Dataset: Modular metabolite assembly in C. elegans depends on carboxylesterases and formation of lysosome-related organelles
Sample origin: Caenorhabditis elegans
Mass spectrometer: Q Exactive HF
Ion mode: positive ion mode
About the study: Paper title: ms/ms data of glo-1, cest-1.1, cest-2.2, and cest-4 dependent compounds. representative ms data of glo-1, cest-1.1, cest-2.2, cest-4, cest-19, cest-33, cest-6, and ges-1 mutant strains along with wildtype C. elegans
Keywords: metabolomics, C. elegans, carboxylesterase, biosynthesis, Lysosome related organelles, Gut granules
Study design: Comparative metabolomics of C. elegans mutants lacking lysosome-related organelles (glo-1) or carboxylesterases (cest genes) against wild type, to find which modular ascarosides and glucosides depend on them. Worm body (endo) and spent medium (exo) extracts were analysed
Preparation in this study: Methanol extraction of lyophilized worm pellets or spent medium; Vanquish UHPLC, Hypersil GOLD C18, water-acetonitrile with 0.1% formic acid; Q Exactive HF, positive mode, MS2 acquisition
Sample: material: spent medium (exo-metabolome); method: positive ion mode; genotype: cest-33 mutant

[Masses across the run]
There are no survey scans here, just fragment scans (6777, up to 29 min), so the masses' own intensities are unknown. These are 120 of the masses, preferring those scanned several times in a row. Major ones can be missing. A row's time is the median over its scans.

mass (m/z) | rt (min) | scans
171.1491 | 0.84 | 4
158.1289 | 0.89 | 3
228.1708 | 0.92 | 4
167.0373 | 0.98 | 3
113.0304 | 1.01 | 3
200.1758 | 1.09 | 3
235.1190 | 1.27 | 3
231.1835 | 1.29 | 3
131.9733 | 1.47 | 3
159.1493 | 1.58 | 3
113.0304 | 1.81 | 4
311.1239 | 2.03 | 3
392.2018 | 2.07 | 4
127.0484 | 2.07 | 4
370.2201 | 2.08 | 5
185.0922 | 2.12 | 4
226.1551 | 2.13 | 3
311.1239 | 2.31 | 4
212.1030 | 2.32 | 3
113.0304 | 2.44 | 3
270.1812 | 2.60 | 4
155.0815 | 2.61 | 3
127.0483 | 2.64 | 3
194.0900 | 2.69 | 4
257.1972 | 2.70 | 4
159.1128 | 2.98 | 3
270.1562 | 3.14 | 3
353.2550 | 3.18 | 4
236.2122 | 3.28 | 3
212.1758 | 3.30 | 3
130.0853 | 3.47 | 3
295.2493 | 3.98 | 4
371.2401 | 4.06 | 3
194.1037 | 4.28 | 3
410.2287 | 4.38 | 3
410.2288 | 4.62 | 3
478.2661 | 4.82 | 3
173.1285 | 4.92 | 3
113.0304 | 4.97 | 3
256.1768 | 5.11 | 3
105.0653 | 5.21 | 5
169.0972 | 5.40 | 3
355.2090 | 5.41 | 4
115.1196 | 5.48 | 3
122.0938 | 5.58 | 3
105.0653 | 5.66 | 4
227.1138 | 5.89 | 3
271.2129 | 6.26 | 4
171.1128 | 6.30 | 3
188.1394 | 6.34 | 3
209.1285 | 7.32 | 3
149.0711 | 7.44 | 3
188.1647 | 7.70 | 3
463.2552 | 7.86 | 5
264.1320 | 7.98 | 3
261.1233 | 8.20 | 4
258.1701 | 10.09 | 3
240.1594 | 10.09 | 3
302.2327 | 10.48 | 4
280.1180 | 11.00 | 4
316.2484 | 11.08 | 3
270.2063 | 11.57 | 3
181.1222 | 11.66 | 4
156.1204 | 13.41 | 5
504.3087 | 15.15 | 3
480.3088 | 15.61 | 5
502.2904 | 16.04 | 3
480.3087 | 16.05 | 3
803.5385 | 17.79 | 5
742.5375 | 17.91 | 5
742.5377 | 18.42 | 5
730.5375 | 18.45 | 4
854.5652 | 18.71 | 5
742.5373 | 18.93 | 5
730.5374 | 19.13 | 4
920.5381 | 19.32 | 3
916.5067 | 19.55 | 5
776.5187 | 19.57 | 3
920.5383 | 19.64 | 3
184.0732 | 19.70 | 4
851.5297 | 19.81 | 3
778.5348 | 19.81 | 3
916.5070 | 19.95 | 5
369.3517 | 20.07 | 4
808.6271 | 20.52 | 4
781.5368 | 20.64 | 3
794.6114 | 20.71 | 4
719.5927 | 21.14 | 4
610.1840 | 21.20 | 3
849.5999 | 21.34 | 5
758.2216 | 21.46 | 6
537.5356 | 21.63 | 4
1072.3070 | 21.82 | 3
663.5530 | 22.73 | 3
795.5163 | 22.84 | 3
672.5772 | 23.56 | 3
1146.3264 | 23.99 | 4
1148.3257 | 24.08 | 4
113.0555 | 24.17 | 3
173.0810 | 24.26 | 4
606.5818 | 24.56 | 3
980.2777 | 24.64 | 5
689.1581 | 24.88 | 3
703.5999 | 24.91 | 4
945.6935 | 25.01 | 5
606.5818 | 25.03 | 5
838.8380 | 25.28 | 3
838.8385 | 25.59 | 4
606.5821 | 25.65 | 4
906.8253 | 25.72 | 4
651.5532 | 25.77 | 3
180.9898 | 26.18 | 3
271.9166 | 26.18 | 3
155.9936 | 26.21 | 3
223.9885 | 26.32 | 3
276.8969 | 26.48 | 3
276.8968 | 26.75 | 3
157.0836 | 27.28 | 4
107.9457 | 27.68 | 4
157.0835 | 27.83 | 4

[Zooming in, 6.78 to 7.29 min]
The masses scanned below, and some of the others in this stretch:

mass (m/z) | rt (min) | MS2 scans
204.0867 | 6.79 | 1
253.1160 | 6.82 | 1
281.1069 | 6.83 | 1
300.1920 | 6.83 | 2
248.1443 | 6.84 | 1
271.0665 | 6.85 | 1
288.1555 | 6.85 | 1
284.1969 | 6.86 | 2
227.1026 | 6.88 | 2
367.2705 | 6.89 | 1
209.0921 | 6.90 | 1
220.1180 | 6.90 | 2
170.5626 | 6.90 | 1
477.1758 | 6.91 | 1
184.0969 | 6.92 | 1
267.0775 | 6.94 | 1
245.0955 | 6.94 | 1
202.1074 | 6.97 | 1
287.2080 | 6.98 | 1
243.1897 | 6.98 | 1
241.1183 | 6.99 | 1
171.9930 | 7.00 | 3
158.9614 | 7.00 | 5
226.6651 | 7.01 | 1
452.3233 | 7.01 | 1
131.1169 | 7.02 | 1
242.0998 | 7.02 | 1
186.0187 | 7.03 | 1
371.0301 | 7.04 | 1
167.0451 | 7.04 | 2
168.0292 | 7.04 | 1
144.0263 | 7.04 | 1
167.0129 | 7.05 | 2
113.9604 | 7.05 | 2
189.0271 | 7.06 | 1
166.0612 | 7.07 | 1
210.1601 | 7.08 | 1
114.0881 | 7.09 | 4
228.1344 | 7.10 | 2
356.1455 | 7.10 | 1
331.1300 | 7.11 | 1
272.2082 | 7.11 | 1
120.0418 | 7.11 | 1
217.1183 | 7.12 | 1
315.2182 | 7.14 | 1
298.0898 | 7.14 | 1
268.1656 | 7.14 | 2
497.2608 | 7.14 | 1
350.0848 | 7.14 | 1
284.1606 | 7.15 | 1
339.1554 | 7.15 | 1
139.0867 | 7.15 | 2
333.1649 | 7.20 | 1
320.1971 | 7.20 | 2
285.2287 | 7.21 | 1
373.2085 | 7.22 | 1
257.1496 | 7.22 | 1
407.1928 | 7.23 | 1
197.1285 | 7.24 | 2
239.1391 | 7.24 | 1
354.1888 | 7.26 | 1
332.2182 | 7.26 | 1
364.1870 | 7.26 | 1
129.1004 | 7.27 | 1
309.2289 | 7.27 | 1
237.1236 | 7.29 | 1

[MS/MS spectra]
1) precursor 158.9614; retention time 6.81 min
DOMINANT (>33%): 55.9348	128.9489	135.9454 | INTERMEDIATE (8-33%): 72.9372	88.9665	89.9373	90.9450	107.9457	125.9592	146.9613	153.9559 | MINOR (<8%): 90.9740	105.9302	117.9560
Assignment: Reads as salt cluster ion. Estimated probability 0.80.

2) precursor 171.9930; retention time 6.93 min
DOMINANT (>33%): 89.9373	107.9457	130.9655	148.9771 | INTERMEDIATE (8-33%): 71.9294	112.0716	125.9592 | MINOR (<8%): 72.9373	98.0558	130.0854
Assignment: Reads as inorganic or metal-containing ion. Estimated probability 0.80.

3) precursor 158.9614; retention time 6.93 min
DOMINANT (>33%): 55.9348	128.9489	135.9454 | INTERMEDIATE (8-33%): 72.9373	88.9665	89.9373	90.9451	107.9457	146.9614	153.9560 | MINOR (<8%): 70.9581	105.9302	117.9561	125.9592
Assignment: Reads as salt cluster ion. Estimated probability 0.80.

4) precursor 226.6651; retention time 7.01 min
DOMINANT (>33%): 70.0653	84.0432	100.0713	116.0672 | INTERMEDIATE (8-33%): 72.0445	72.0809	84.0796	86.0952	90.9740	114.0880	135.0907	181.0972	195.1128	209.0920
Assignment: No annotation.

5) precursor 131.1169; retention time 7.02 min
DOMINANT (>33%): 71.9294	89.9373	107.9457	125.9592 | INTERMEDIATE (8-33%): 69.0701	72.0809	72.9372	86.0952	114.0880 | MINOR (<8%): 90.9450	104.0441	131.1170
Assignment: Neutral losses: CH3NO to 86.0952. Low-mass fragments fit 72.0809 C4H10N+, 69.0701 C5H9+.

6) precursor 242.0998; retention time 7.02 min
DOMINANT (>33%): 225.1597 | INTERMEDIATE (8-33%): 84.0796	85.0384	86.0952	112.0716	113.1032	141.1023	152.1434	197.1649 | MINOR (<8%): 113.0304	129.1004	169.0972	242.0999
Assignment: The ion is C9H17NNaO5+. This ion alone may not settle the call.

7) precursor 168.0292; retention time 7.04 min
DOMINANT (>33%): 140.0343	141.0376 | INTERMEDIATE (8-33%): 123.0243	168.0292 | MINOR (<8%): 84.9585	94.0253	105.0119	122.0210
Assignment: Likely formula C7H5NO4 ([M+H]+, ion C7H6NO4+).

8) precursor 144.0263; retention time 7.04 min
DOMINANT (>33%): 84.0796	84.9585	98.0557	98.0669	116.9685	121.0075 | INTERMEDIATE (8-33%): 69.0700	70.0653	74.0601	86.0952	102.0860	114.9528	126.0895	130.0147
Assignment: Unassigned.

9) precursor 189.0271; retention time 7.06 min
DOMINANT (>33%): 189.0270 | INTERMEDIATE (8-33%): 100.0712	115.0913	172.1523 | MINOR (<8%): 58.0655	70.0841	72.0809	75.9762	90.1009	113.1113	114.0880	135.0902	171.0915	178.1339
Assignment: The ion is C7H6N2NaO3+. This ion alone may not settle the call.

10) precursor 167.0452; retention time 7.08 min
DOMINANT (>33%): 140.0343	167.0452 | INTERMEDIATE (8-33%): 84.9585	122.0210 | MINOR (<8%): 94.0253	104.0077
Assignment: Likely formula C7H6N2O3 ([M+H]+, ion C7H7N2O3+). Estimated probability 0.99. Likely class: Pyridines and derivatives.
Structure candidates for C7H6N2O3 [M+H]+, most likely first: 6-carbamoylpyridine-2-carboxylic acid, NC(=O)c1cccc(C(=O)O)n1 0.12; 2-carbamoylpyridine-4-carboxylic acid, NC(=O)c1cc(C(=O)O)ccn1 0.08; other 0.80
Fragment ions: 140.0343 C6H6NO3+; 167.0452 C7H7N2O3+ (precursor)

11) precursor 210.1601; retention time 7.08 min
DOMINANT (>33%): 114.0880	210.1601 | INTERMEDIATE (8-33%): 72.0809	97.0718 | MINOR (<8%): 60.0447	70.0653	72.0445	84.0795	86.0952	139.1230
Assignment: The ion is C11H20N3O+.

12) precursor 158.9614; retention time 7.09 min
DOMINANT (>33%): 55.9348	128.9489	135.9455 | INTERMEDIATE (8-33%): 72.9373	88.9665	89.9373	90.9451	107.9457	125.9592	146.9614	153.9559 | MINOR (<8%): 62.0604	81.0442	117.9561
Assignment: Reads as salt cluster ion. Estimated probability 0.80.

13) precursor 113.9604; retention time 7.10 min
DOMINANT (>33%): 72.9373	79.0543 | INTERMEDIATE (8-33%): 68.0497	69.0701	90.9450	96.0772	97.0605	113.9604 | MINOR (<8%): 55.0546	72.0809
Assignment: Unknown.

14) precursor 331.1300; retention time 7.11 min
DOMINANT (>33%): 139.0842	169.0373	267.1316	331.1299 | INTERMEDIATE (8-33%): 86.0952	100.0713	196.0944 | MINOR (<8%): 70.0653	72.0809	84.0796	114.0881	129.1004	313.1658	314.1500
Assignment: Likely formula C12H24N2O5S ([M+Na]+, ion C12H24N2NaO5S+). Estimated probability 0.79.
Structure candidates for C12H24N2O5S [M+Na]+, most likely first: C[S+]([O-])CCNC(=O)CCNC(=O)C(O)C(C)(C)CO (in silico) 0.14; other 0.86
Fragment ions: 70.0653 C4H8N+; 72.0809 C4H10N+; 84.0796 C5H10N+; 86.0952 C5H12N+; 139.0842 C5H12N2NaO+; 196.0944 C8H15NNaO3+; 331.1299 C12H24N2NaO5S+ (precursor)

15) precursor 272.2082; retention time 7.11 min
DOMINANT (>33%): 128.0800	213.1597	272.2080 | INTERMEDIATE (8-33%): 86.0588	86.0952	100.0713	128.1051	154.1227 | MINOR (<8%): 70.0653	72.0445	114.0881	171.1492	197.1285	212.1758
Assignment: Likely formula C12H25N5O2 ([M+H]+, ion C12H26N5O2+).

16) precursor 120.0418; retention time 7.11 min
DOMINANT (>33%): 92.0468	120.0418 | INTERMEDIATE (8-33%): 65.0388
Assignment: Ion formula probably C5H7NNaO+. Estimated probability 0.55.
Fragment ions: 65.0388 C5H5+; 92.0468 C4H7NNa+; 120.0418 C5H7NNaO+ (precursor)

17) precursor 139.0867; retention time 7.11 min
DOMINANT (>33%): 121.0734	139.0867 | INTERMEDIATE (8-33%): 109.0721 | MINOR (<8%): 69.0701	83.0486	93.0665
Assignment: Ion formula probably C7H11N2O+. This spectrum alone may not be enough to confirm it.

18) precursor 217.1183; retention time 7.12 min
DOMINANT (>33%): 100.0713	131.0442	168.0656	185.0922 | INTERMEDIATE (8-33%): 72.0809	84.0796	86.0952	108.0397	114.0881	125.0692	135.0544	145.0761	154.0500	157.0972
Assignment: The ion is C9H17N2O4+. Estimated probability 0.98.
Fragment ions: 72.0809 C4H10N+; 84.0796 C5H10N+; 86.0952 C5H12N+; 131.0442 C4H7N2O3+; 135.0544 C7H7N2O+; 145.0761 C9H9N2+; 154.0500 C7H8NO3+; 157.0972 C7H13N2O2+; 168.0656 C8H10NO3+; 185.0922 C8H13N2O3+

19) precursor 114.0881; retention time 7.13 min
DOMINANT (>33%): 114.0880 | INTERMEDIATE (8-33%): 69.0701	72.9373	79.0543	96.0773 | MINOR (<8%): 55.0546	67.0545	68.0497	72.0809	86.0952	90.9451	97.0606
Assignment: Neutral losses: NH3 to 97.0606, H2O to 96.0773.

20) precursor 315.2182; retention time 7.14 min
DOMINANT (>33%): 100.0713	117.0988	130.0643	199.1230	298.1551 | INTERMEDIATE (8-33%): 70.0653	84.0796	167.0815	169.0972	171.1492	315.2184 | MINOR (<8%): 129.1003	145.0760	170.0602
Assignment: Low-mass fragments fit 130.0643 C9H8N+, 70.0653 C4H8N+.

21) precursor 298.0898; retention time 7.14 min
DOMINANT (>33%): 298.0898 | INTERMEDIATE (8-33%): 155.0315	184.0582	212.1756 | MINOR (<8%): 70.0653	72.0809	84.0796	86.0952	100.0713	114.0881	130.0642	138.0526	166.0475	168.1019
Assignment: Ion formula probably C11H17NNaO7+. Estimated probability 0.59.
Fragment ions: 70.0653 C4H8N+; 72.0809 C4H10N+; 84.0796 C5H10N+; 86.0952 C5H12N+; 130.0642 C9H8N+; 138.0526 C5H9NNaO2+; 155.0315 C5H8NaO4+; 166.0475 C6H9NNaO3+; 168.1019 C9H14NO2+; 184.0582 C6H11NNaO4+; 298.0898 C11H17NNaO7+ (precursor)

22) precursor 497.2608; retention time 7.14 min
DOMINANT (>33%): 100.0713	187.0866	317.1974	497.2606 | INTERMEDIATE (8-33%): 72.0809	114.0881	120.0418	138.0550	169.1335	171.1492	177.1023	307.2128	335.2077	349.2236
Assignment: Ion formula probably C23H37N4O8+. Estimated probability 0.51.
Fragment ions: 72.0809 C4H10N+; 138.0550 C7H8NO2+; 169.1335 C9H17N2O+; 171.1492 C9H19N2O+; 177.1023 C10H13N2O+; 187.0866 C11H11N2O+; 307.2128 C18H29NO3+•; 317.1974 C19H27NO3+•; 335.2077 C19H29NO4+•; 349.2236 C20H31NO4+•; 497.2606 C23H37N4O8+ (precursor)

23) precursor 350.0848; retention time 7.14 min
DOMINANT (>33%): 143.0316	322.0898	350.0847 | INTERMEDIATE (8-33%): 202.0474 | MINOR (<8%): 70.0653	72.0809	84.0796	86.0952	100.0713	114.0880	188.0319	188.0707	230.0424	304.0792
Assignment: Ion formula probably C14H17NNaO8+. Estimated probability 0.51.
Fragment ions: 70.0653 C4H8N+; 72.0809 C4H10N+; 84.0796 C5H10N+; 86.0952 C5H12N+; 143.0316 C4H8NaO4+; 188.0319 C8H7NNaO3+; 188.0707 C11H10NO2+; 202.0474 C9H9NNaO3+; 230.0424 C10H9NNaO4+; 350.0847 C14H17NNaO8+ (precursor)

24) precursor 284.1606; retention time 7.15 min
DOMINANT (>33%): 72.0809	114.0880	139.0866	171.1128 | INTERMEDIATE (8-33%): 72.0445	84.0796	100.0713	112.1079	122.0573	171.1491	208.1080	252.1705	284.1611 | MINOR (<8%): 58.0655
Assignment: Ion formula probably C13H22N3O4+. This ion alone may not settle the call. Estimated probability 0.89.
Fragment ions: 58.0655 C3H8N+; 72.0445 C3H6NO+; 72.0809 C4H10N+; 84.0796 C5H10N+; 139.0866 C7H11N2O+; 171.1128 C8H15N2O2+; 171.1491 C9H19N2O+; 208.1080 C10H14N3O2+; 284.1611 C13H22N3O4+ (precursor)

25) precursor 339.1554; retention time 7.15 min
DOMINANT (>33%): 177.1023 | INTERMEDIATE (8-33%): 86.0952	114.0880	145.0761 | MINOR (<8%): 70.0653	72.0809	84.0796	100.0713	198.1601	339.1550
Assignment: Neutral losses: C6H10O5 to 177.1023. Low-mass fragments fit 72.0809 C4H10N+, 70.0653 C4H8N+.

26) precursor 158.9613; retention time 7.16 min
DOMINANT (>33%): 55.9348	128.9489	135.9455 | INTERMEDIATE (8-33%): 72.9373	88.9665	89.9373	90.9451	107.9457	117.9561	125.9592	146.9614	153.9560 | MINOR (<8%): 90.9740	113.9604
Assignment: Reads as salt cluster ion. Estimated probability 0.80.

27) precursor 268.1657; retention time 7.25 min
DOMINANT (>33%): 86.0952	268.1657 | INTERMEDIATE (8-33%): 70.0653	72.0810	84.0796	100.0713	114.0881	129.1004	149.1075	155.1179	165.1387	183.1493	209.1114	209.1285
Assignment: Ion formula probably C13H22N3O3+. Estimated probability 0.57.
Fragment ions: 70.0653 C4H8N+; 72.0810 C4H10N+; 84.0796 C5H10N+; 86.0952 C5H12N+; 149.1075 C9H13N2+; 155.1179 C8H15N2O+; 165.1387 C10H17N2+; 183.1493 C10H19N2O+; 209.1285 C11H17N2O2+; 268.1657 C13H22N3O3+ (precursor)

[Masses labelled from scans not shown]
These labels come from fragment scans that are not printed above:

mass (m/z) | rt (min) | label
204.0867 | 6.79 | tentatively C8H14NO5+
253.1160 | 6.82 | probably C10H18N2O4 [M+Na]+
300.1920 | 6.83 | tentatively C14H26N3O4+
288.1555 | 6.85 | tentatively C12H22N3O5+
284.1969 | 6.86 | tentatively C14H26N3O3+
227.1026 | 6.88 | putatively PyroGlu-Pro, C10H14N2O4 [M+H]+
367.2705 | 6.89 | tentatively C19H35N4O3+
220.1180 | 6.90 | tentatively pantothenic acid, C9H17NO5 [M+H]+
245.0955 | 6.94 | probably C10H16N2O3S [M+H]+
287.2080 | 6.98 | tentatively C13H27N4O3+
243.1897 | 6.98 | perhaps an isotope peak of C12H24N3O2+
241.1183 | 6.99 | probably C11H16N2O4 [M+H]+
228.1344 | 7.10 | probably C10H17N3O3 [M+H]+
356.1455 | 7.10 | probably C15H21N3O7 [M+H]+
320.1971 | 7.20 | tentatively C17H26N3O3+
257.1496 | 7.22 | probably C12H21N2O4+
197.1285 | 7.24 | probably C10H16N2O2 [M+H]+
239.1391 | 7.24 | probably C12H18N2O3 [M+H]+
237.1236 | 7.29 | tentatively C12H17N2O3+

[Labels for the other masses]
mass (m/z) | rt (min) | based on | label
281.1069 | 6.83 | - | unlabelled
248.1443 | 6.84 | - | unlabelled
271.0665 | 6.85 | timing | probably [M+2Na-H]+ of the molecule that gives 227.1026 (putatively PyroGlu-Pro)
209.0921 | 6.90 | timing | probably [M+H-H2O]+ of the molecule that gives 227.1026 (putatively PyroGlu-Pro)
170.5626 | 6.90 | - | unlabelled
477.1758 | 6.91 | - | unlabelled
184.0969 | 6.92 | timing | probably [M+H-2H2O]+ of the molecule that gives 220.1180 (tentatively pantothenic acid)
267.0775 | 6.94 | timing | probably [M+Na]+ of the molecule that gives 245.0955 (C10H16N2O3S)
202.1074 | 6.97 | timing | probably [M+H-H2O]+ of the molecule that gives 220.1180 (tentatively pantothenic acid)
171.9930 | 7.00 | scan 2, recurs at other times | probably an inorganic or metal-containing ion (perhaps background, or a peak's tail)
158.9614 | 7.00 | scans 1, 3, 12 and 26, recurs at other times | probably a salt cluster ion (perhaps background, or a peak's tail)
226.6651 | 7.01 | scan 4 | unlabelled
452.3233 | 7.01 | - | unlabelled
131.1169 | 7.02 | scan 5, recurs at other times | unlabelled (perhaps background, or a peak's tail)
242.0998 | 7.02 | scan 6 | probably C9H17NNaO5+
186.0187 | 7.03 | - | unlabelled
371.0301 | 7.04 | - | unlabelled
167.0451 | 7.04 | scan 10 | probably C7H6N2O3 [M+H]+
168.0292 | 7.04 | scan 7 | probably C7H5NO4 [M+H]+
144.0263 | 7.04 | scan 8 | unlabelled
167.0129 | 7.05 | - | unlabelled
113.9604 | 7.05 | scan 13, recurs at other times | unlabelled (perhaps background, or a peak's tail)
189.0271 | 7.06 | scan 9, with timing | probably [M+Na]+ of the molecule that gives 167.0451 (C7H6N2O3)
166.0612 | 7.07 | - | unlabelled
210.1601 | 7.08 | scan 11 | probably C11H20N3O+
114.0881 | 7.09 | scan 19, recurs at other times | unlabelled (perhaps background, or a peak's tail)
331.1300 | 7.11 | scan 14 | probably C12H24N2O5S [M+Na]+
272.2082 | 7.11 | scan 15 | probably C12H25N5O2 [M+H]+
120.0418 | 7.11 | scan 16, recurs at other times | tentatively C5H7NNaO+ (perhaps background, or a peak's tail)
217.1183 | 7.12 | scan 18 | C9H17N2O4+
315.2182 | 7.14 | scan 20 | unlabelled
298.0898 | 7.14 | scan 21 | tentatively C11H17NNaO7+
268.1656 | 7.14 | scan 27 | tentatively C13H22N3O3+
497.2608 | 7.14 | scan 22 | tentatively C23H37N4O8+
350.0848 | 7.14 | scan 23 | tentatively C14H17NNaO8+
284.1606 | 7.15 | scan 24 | tentatively C13H22N3O4+
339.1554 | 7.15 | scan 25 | unlabelled
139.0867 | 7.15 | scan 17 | tentatively C7H11N2O+
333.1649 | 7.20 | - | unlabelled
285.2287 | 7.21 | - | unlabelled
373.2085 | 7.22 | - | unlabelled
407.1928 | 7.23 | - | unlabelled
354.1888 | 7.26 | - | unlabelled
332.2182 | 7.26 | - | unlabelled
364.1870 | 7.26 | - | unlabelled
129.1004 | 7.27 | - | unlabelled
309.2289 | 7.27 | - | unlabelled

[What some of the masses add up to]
- At 6.88 min, 3 masses probably come from one molecule, putatively PyroGlu-Pro (C10H14N2O4): 227.1026 [M+H]+, 209.0921 [M+H-H2O]+ and 271.0665 [M+2Na-H]+.
- At 6.90 min, 3 masses probably come from one molecule, tentatively pantothenic acid (C9H17NO5): 220.1180 [M+H]+, 202.1074 [M+H-H2O]+ and 184.0969 [M+H-2H2O]+.
- At 6.94 min, 2 masses probably come from one molecule, C10H16N2O3S: 245.0955 [M+H]+ and 267.0775 [M+Na]+.
- At 7.04 min, 2 masses probably come from one molecule, C7H6N2O3: 167.0451 [M+H]+ and 189.0271 [M+Na]+.